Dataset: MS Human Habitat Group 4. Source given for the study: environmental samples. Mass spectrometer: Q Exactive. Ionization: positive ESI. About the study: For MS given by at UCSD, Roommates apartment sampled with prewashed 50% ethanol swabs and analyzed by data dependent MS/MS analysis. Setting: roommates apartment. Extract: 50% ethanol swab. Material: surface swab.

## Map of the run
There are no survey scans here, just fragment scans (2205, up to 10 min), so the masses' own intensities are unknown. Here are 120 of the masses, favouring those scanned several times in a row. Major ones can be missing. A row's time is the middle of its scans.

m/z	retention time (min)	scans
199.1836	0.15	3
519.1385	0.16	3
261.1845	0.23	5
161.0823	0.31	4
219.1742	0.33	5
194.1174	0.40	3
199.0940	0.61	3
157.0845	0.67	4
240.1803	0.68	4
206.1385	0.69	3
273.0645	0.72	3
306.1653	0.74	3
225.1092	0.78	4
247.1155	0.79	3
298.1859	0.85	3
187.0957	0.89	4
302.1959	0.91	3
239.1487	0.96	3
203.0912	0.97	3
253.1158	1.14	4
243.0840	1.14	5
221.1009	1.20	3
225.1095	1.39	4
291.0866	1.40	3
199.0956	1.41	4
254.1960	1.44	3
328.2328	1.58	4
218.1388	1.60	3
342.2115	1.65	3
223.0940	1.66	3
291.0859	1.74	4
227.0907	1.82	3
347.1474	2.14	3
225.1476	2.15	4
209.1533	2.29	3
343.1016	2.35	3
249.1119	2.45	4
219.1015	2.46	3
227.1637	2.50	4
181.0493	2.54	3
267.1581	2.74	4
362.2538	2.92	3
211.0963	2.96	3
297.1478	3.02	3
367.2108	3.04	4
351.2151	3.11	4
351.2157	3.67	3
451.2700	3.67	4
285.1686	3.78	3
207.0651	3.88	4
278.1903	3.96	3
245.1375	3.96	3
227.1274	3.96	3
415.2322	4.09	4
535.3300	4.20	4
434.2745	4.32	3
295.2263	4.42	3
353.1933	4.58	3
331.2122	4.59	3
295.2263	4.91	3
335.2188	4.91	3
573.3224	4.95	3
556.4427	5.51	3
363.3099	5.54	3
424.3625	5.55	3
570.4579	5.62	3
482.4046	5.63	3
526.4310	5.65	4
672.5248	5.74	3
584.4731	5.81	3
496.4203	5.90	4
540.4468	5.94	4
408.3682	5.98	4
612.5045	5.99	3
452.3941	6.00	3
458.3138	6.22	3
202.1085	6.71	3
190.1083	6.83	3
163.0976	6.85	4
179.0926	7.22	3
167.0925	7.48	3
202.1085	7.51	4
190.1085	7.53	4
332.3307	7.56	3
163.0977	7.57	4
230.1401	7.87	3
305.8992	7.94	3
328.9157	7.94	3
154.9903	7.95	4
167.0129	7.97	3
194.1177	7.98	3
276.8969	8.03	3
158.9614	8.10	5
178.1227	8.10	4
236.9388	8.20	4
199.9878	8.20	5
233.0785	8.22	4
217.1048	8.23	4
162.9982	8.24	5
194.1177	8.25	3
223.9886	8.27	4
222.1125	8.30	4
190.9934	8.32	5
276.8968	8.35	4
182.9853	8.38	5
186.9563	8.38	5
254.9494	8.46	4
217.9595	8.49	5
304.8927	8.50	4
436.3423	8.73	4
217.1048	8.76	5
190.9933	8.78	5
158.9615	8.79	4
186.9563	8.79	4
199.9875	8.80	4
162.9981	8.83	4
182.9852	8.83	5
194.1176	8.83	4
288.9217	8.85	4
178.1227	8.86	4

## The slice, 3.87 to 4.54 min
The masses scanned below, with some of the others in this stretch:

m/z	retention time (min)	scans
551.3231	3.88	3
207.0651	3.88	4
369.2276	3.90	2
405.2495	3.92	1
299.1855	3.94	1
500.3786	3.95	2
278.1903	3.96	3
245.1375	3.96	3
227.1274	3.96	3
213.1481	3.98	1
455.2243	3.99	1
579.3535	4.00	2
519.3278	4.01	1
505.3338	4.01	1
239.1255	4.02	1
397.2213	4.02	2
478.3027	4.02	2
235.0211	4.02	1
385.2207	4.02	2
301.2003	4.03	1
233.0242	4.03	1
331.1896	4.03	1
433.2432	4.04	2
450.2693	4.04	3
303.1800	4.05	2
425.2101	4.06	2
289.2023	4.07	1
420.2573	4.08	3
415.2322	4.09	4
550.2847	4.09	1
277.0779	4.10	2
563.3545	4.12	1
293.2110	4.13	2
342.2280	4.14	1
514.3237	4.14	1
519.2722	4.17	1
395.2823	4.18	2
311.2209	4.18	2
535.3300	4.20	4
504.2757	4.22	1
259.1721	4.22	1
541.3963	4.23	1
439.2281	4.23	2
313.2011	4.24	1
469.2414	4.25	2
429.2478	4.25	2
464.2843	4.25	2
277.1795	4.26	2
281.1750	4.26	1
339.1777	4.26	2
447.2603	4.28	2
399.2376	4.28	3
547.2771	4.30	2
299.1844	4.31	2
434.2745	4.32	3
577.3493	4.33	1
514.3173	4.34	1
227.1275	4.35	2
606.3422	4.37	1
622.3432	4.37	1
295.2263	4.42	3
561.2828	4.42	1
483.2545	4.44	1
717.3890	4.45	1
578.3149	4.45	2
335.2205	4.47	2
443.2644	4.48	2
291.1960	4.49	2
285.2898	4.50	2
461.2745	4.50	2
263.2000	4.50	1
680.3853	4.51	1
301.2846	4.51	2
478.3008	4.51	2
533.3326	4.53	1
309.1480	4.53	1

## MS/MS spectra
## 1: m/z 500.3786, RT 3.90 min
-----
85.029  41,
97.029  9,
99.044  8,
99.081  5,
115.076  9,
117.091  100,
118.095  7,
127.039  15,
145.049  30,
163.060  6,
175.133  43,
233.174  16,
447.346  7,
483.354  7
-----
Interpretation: Tentatively PPG (8), CC(O)COC(C)COC(C)COC(C)COC(C)COC(C)COC(C)COC(C)CO or a related isomer (C24H50O9, [M+NH4]+). Likely class: Organooxygen compounds.
Possible structures for C24H50O9 [M+NH4]+ (probability): PPG (8), CC(O)COC(C)COC(C)COC(C)COC(C)COC(C)COC(C)COC(C)CO: 0.18; OCCCOCCCOCCCOCCCOCCCOCCCOCCCOCCCO: 0.04; something else: 0.78
Fragment ions: 483.354: C24H51O9+ (NH3 lost); 233.174: C12H25O4+; 175.133: C9H19O3+; 163.060: C6H11O5+; 145.049: C6H9O4+; 127.039: C6H7O3+; 117.091: C6H13O2+; 115.076: C6H11O2+; 99.081: C6H11O+; 99.044: C5H7O2+; 97.029: C5H5O2+; 85.029: C4H5O2+

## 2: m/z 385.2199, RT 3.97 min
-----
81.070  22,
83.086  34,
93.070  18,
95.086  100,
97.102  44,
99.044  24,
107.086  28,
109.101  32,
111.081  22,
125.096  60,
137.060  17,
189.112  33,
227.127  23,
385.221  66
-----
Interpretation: Best ion formula, uncertain: C20H33O7+. This ion alone may not settle the call.
Fragment ions: 385.221: C20H33O7+ precursor; 189.112: C9H17O4+ (C11H16O3 lost); 137.060: C8H9O2+; 111.081: C7H11O+; 109.101: C8H13+; 107.086: C8H11+; 99.044: C5H7O2+; 97.102: C7H13+; 95.086: C7H11+; 93.070: C7H9+; 83.086: C6H11+; 81.070: C6H9+

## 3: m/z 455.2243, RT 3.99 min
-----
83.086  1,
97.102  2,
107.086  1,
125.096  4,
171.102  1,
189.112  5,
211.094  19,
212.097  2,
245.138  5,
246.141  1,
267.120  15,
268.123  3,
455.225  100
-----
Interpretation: Best ion formula, uncertain: C21H36NaO9+.
Fragment ions: 455.225: C21H36NaO9+ precursor; 267.120: C12H20NaO5+ (C9H16O4 lost); 245.138: C12H21O5+; 211.094: C9H16NaO4+; 189.112: C9H17O4+; 171.102: C9H15O3+; 107.086: C8H11+; 97.102: C7H13+

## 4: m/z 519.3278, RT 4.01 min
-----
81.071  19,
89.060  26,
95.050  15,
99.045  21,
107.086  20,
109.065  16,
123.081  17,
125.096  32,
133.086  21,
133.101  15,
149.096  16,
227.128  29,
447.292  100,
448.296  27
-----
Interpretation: Small ions: 149.096 C10H13O+, 123.081 C8H11O+, 109.065 C7H9O+, 107.086 C8H11+, 99.045 C5H7O2+, 95.050 C6H7O+, 89.060 C4H9O2+, 81.071 C6H9+. Possible markers: 89.060 (polyethylene glycol unit). No formula scored well. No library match.

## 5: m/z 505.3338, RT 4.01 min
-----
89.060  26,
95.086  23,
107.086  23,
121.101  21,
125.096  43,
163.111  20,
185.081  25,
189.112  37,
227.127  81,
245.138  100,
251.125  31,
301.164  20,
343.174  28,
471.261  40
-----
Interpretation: Comes out with scan 1, and together they fit one molecule, C24H50O9, as [M+NH4]+ there and [M+Na]+ here. From this scan alone: Small ions: 121.101 C9H13+, 107.086 C8H11+, 95.086 C7H11+, 89.060 C4H9O2+. Possible markers: 89.060 (polyethylene glycol unit). Formula candidates: C24H50NaO9+ 0.15. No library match.

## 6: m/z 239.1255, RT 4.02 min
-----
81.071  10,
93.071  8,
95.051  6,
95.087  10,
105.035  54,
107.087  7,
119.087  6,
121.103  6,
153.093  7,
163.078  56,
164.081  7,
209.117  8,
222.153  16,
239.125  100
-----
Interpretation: The ion is C11H20NaO4+. This ion alone may not settle the call. Some main peaks are unassigned, so the spectrum may be mixed.

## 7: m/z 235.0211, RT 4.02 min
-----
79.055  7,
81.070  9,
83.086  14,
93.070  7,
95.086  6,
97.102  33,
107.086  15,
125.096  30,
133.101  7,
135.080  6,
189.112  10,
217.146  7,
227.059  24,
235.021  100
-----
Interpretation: Small ions: 79.055 C6H7+. No formula scored well. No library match.

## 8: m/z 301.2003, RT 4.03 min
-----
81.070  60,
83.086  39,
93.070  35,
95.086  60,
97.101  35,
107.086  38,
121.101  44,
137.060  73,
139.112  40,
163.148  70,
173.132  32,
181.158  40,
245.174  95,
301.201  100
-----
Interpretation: C16H29O5+; most likely C16H28O5 as [M+H]+. No structure assigned.
Possible structures for C16H28O5 [M+H]+ (probability): 13-(oxiran-2-ylmethoxy)-13-oxotridecanoic acid, O=C(O)CCCCCCCCCCCC(=O)OCC1CO1: 0.13; 3-hydroxy-1,5-dioxacyclooctadecane-6,18-dione, O=C1CCCCCCCCCCCC(=O)OCC(O)CO1: 0.06; something else: 0.81
Fragment ions: 301.201: C16H29O5+ precursor; 245.174: C13H25O4+ (C3H4O lost); 181.158: C12H21O+ (C4H8O4 lost); 173.132: C13H17+; 163.148: C12H19+ (C4H10O5 lost); 139.112: C9H15O+ (C7H14O4 lost); 137.060: C8H9O2+; 121.101: C9H13+ (C7H16O5 lost); 107.086: C8H11+ (C8H18O5 lost); 97.101: C7H13+; 95.086: C7H11+; 93.070: C7H9+; 83.086: C6H11+; 81.070: C6H9+

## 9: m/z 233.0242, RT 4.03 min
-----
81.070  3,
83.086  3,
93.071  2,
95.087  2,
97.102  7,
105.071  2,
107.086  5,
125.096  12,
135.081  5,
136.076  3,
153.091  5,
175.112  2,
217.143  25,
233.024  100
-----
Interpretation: The ion is C9H11Cl2N2O+. This scan alone may not settle the call.

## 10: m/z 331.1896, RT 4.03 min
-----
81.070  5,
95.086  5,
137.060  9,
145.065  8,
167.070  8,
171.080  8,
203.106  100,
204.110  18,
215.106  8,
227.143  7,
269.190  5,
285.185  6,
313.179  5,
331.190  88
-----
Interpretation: Tentatively 15-Hydroxy-7-oxodehydroabietic acid, CC(C)(O)c1ccc2c(c1)C(=O)CC1C(C)(C(=O)O)CCCC21C or a related isomer (C20H26O4, [M+H]+).
Possible structures for C20H26O4 [M+H]+ (probability): 15-Hydroxy-7-oxodehydroabietic acid, CC(C)(O)c1ccc2c(c1)C(=O)CC1C(C)(C(=O)O)CCCC21C: 0.20; something else: 0.80
Fragment ions: 331.190: C20H27O4+ precursor; 313.179: C20H25O3+ (H2O lost); 285.185: C19H25O2+ (CH2O2 lost); 269.190: C19H25O+ (CH2O3 lost); 227.143: C16H19O+ (C4H8O3 lost); 215.106: C14H15O2+ (C6H12O2 lost); 203.106: C13H15O2+ (C7H12O2 lost); 171.080: C12H11O+ (C8H16O3 lost); 167.070: C9H11O3+ (C11H16O lost); 145.065: C10H9O+ (C10H18O3 lost); 137.060: C8H9O2+ (C12H18O2 lost); 95.086: C7H11+; 81.070: C6H9+

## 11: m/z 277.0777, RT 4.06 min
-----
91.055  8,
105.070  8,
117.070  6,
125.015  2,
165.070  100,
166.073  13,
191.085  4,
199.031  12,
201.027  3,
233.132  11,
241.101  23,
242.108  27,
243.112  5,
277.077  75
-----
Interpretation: Tentatively (2-Chlorophenyl)diphenylmethanol, OC(c1ccccc1)(c1ccccc1)c1ccccc1Cl (C19H15ClO, [M+H-H2O]+). Likely class: Triphenyl compounds.
Possible structures for C19H15ClO [M+H-H2O]+ (probability): (2-Chlorophenyl)diphenylmethanol, OC(c1ccccc1)(c1ccccc1)c1ccccc1Cl: 0.69; (4-chlorophenyl)-diphenylmethanol, OC(c1ccccc1)(c1ccccc1)c1ccc(Cl)cc1: 0.03; something else: 0.28
Fragment ions: 277.077: C19H14Cl+ precursor; 241.101: C19H13+ (HCl lost); 199.031: C13H8Cl+ (C6H6 lost); 165.070: C13H9+ (C6H5Cl lost); 117.070: C9H9+ (C10H5Cl lost); 105.070: C8H9+ (C11H5Cl lost); 91.055: C7H7+ (C12H7Cl lost)

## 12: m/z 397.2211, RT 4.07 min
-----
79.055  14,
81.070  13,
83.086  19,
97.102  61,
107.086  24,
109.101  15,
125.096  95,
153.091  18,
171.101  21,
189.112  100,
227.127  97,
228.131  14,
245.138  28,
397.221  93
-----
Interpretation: Best ion formula, uncertain: C21H33O7+. This ion alone may not settle the call.
Fragment ions: 397.221: C21H33O7+ precursor; 245.138: C12H21O5+ (C9H12O2 lost); 227.127: C12H19O4+ (C9H14O3 lost); 189.112: C9H17O4+; 171.101: C9H15O3+; 153.091: C9H13O2+; 109.101: C8H13+; 107.086: C8H11+; 97.102: C7H13+; 83.086: C6H11+; 81.070: C6H9+; 79.055: C6H7+

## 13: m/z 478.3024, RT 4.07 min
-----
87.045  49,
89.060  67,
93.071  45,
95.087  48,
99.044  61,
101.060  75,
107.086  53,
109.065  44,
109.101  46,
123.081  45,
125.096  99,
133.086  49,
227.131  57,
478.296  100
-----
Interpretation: Small ions: 123.081 C8H11O+, 109.101 C8H13+, 109.065 C7H9O+, 107.086 C8H11+, 101.060 C5H9O2+, 99.044 C5H7O2+, 89.060 C4H9O2+, 87.045 C4H7O2+. Possible markers: 89.060 (polyethylene glycol unit). No formula scored well. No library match.

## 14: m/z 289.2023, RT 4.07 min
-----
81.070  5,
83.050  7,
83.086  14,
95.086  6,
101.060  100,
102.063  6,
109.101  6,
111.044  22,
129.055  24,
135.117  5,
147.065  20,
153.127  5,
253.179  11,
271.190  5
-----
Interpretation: Tentatively 6-(9-hydroxynonoxy)-6-oxohexanoic acid, O=C(O)CCCCC(=O)OCCCCCCCCCO or a related isomer (C15H28O5, [M+H]+).
Possible structures for C15H28O5 [M+H]+ (probability): 6-(9-hydroxynonoxy)-6-oxohexanoic acid, O=C(O)CCCCC(=O)OCCCCCCCCCO: 0.37; something else: 0.63
Fragment ions: 271.190: C15H27O4+ (H2O lost); 253.179: C15H25O3+ (2 H2O lost); 153.127: C10H17O+ (C5H12O4 lost); 147.065: C6H11O4+ (C9H18O lost); 135.117: C10H15+; 129.055: C6H9O3+ (C9H20O2 lost); 111.044: C6H7O2+; 109.101: C8H13+ (C7H16O5 lost); 101.060: C5H9O2+ (C10H20O3 lost); 95.086: C7H11+ (C8H18O5 lost); 83.086: C6H11+; 83.050: C5H7O+; 81.070: C6H9+

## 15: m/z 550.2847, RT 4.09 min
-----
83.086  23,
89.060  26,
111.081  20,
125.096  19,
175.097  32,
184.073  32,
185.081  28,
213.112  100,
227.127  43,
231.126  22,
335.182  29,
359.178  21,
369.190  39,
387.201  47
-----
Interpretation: Formula candidates: C25H44NO12+ 0.81. The first would be C25H40O12 as [M+NH4]+. Assuming C25H44NO12+: fragments: 387.201 C19H31O8+, 369.190 C19H29O7+, 227.127 C12H19O4+, 213.112 C11H17O4+, 185.081 C9H13O4+, 175.097 C8H15O4+, 111.081 C7H11O+, 89.060 C4H9O2+, 83.086 C6H11+. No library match.

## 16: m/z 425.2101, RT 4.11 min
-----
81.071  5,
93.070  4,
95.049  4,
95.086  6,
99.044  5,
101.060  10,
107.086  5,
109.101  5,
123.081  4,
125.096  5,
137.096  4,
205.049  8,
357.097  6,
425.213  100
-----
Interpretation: Small ions: 123.081 C8H11O+, 109.101 C8H13+, 107.086 C8H11+, 101.060 C5H9O2+, 99.044 C5H7O2+, 95.086 C7H11+, 95.049 C6H7O+, 93.070 C7H9+, 81.071 C6H9+. No formula scored well. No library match.

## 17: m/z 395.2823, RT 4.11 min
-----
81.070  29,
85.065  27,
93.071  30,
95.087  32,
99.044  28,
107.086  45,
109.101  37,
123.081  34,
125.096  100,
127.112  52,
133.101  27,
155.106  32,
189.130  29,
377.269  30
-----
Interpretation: Small ions: 123.081 C8H11O+, 109.101 C8H13+, 107.086 C8H11+, 99.044 C5H7O2+, 85.065 C5H9O+, 81.070 C6H9+. Formula candidates: C20H43O5S+ 0.13. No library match.

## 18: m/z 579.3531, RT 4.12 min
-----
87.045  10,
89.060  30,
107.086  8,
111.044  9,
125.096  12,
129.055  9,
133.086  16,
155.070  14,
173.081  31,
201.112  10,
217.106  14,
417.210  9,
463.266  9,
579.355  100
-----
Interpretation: Best ion formula, uncertain: C32H51O9+.
Fragment ions: 579.355: C32H51O9+ precursor; 217.106: C10H17O5+; 201.112: C10H17O4+; 173.081: C8H13O4+; 155.070: C8H11O3+; 129.055: C6H9O3+; 111.044: C6H7O2+; 107.086: C8H11+; 87.045: C4H7O2+

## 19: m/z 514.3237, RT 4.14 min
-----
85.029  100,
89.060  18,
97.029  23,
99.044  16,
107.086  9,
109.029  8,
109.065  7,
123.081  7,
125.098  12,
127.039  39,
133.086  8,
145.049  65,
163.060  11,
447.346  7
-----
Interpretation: Best ion formula, uncertain: C23H48NO11+.
Fragment ions: 163.060: C6H11O5+; 145.049: C6H9O4+; 127.039: C6H7O3+; 123.081: C8H11O+; 109.065: C7H9O+; 109.029: C6H5O2+; 107.086: C8H11+; 99.044: C5H7O2+; 97.029: C5H5O2+; 89.060: C4H9O2+; 85.029: C4H5O2+

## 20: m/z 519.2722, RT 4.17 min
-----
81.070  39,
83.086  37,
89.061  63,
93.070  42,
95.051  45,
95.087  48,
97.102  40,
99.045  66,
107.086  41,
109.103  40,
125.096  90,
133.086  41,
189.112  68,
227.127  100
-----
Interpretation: Small ions: 107.086 C8H11+, 97.102 C7H13+, 93.070 C7H9+, 83.086 C6H11+, 81.070 C6H9+. No formula scored well. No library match.

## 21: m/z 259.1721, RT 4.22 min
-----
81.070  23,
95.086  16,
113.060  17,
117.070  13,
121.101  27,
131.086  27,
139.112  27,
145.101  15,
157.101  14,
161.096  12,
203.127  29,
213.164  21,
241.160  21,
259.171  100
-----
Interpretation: Small ions: 113.060 C6H9O2+, 95.086 C7H11+, 81.070 C6H9+. No formula scored well. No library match.

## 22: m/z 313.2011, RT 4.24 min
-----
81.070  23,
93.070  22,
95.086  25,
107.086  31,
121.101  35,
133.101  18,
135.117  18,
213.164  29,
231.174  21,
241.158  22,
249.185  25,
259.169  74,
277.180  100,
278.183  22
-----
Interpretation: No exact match. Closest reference: FA 18:2;O3 ([M+H-H2O]+ 311.2217), shifted by +1.9793 (+O -CH2). That gives C17H29O5+. The link is tentative.
Fragment ions: 277.180: C17H25O3+ (2 H2O lost); 259.169: C17H23O2+ (3 H2O lost); 241.158: C17H21O+; 231.174: C16H23O+; 135.117: C10H15+ (C7H14O5 lost); 121.101: C9H13+ (C8H16O5 lost); 107.086: C8H11+; 95.086: C7H11+; 93.070: C7H9+; 81.070: C6H9+

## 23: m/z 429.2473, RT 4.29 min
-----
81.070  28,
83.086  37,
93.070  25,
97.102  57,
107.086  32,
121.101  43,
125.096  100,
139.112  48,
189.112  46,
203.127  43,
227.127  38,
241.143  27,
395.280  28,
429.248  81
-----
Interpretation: The ion is C22H37O8+. Possibly formed in the source.
Fragment ions: 429.248: C22H37O8+ precursor; 241.143: C13H21O4+ (C9H16O4 lost); 227.127: C12H19O4+; 203.127: C10H19O4+; 189.112: C9H17O4+; 139.112: C9H15O+; 121.101: C9H13+; 107.086: C8H11+; 97.102: C7H13+; 93.070: C7H9+; 83.086: C6H11+; 81.070: C6H9+

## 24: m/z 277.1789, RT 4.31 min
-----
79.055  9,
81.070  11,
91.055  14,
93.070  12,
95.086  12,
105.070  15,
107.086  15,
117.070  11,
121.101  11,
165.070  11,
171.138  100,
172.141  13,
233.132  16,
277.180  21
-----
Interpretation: The ion is C17H25O3+.
Fragment ions: 277.180: C17H25O3+ precursor; 171.138: C10H19O2+ (C7H6O lost); 121.101: C9H13+ (C8H12O3 lost); 117.070: C9H9+ (C8H16O3 lost); 107.086: C8H11+ (C9H14O3 lost); 105.070: C8H9+ (C9H16O3 lost); 95.086: C7H11+ (C10H14O3 lost); 93.070: C7H9+ (C10H16O3 lost); 91.055: C7H7+ (C10H18O3 lost); 81.070: C6H9+ (C11H16O3 lost); 79.055: C6H7+ (C11H18O3 lost)

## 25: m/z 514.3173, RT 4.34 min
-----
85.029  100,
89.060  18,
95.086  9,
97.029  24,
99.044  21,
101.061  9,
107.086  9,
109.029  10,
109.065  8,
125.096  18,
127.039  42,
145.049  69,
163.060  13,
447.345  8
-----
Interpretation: Small ions: 109.065 C7H9O+, 109.029 C6H5O2+, 107.086 C8H11+, 99.044 C5H7O2+, 97.029 C5H5O2+, 95.086 C7H11+, 89.060 C4H9O2+, 85.029 C4H5O2+. Possible markers: 89.060 (polyethylene glycol unit). Formula candidates: C30H44NO6+ 0.27; C27H48NO6S+ 0.16. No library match.

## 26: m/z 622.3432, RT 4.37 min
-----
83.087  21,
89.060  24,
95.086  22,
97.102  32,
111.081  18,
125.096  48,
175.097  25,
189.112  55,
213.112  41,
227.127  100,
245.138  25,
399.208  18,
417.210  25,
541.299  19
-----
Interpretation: Small ions: 111.081 C7H11O+, 97.102 C7H13+, 95.086 C7H11+, 89.060 C4H9O2+. Possible markers: 89.060 (polyethylene glycol unit). No formula scored well. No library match.

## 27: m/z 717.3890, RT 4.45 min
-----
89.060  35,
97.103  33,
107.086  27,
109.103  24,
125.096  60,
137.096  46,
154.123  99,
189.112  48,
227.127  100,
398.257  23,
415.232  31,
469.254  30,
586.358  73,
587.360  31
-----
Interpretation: Small ions: 107.086 C8H11+, 89.060 C4H9O2+. Possible markers: 89.060 (polyethylene glycol unit). No formula scored well. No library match.

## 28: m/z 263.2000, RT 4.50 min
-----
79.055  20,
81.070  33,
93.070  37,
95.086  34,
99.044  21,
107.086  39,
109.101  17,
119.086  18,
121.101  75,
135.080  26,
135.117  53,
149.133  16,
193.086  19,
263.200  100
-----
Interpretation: The ion is C17H27O2+.
Fragment ions: 263.200: C17H27O2+ precursor; 149.133: C11H17+ (C6H10O2 lost); 135.117: C10H15+ (C7H12O2 lost); 135.080: C9H11O+ (C8H16O lost); 121.101: C9H13+ (C8H14O2 lost); 119.086: C9H11+ (C8H16O2 lost); 109.101: C8H13+ (C9H14O2 lost); 107.086: C8H11+ (C9H16O2 lost); 99.044: C5H7O2+ (C12H20 lost); 95.086: C7H11+ (C10H16O2 lost); 93.070: C7H9+ (C10H18O2 lost); 81.070: C6H9+ (C11H18O2 lost); 79.055: C6H7+ (C11H20O2 lost)

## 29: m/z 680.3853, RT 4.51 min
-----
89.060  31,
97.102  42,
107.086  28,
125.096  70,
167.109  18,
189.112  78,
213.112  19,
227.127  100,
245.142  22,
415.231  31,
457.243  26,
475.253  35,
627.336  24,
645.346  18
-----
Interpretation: The ion is C32H58NO14+.
Fragment ions: 645.346: C32H53O13+ (H2O + NH3 lost); 627.336: C32H51O12+ (2 H2O + NH3 lost); 475.253: C23H39O10+; 457.243: C23H37O9+; 245.142: C15H19NO2+•; 227.127: C12H19O4+; 213.112: C11H17O4+; 189.112: C9H17O4+; 107.086: C8H11+; 97.102: C7H13+; 89.060: C4H9O2+

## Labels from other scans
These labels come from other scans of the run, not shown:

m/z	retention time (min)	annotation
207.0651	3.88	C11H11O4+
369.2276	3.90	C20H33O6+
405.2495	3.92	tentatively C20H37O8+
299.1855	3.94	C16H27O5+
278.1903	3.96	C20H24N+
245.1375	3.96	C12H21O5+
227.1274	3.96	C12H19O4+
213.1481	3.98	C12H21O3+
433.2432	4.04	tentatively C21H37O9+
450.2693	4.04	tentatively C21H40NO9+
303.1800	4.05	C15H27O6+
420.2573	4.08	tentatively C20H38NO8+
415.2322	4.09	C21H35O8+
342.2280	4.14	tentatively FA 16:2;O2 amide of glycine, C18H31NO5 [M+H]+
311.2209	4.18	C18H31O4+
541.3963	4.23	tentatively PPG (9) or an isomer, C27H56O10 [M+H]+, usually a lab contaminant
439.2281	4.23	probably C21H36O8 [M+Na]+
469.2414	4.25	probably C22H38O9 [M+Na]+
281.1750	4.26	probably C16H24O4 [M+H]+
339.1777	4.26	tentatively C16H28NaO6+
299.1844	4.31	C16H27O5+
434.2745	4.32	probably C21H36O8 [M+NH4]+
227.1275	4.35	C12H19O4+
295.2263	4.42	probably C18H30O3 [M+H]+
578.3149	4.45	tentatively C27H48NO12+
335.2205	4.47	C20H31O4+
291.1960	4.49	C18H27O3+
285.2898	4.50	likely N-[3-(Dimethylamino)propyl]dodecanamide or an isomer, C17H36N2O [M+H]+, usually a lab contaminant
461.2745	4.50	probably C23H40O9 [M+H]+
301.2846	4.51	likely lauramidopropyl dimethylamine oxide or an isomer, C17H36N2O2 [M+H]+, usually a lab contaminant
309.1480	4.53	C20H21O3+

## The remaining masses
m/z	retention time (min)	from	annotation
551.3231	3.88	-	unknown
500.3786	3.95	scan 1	tentatively PPG (8) or an isomer, C24H50O9 [M+NH4]+, usually a lab contaminant
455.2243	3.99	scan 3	tentatively C21H36NaO9+
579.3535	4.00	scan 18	tentatively C32H51O9+
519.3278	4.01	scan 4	unknown
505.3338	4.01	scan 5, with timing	probably [M+Na]+ of the molecule that gives 500.3786 (tentatively PPG (8) or an isomer), usually a lab contaminant
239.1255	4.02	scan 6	probably C11H20NaO4+ (the spectrum may be mixed)
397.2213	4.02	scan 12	tentatively C21H33O7+
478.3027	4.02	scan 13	unknown
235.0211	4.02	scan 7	unknown
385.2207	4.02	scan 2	tentatively C20H33O7+
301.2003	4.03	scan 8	probably C16H28O5 [M+H]+
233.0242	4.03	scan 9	probably C9H11Cl2N2O+
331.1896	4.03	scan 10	tentatively 15-Hydroxy-7-oxodehydroabietic acid or an isomer, C20H26O4 [M+H]+
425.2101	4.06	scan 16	unknown
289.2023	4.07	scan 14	tentatively 6-(9-hydroxynonoxy)-6-oxohexanoic acid or an isomer, C15H28O5 [M+H]+, usually a lab contaminant
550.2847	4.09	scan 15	unknown
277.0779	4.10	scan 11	tentatively (2-Chlorophenyl)diphenylmethanol, C19H15ClO [M+H-H2O]+
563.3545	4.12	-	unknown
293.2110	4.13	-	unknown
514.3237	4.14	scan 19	tentatively C23H48NO11+
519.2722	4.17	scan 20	unknown
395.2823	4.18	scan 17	unknown
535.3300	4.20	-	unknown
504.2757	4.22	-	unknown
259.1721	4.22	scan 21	unknown
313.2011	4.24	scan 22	C17H29O5+
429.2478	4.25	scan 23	C22H37O8+
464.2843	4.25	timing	probably [M+NH4]+ of the molecule that gives 469.2414 (C22H38O9)
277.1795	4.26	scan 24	C17H25O3+
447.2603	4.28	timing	probably [M+H]+ of the molecule that gives 469.2414 (C22H38O9)
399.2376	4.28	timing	probably [M+H-H2O]+ of the molecule that gives 434.2745 (C21H36O8)
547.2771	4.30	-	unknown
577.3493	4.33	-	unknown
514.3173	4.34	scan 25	unknown
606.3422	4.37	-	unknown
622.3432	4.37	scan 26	unknown
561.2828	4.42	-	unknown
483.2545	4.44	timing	probably [M+Na]+ of the molecule that gives 461.2745 (C23H40O9)
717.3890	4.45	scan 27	unknown
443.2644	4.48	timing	probably [M+H-H2O]+ of the molecule that gives 461.2745 (C23H40O9)
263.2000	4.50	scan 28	C17H27O2+
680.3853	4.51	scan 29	C32H58NO14+
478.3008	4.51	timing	probably [M+NH4]+ of the molecule that gives 461.2745 (C23H40O9)
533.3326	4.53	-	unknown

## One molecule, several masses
- At 3.95 min, 2 masses probably come from one molecule, tentatively PPG (8) or an isomer (C24H50O9), usually a lab contaminant: 500.3786 [M+NH4]+ and 505.3338 [M+Na]+.
- At 4.25 min, 3 masses probably come from one molecule, C22H38O9: 469.2414 [M+Na]+, 447.2603 [M+H]+ and 464.2843 [M+NH4]+.
- At 4.32 min, 2 masses probably come from one molecule, C21H36O8: 434.2745 [M+NH4]+ and 399.2376 [M+H-H2O]+.
- At 4.50 min, 4 masses probably come from one molecule, C23H40O9: 461.2745 [M+H]+, 483.2545 [M+Na]+, 478.3008 [M+NH4]+ and 443.2644 [M+H-H2O]+.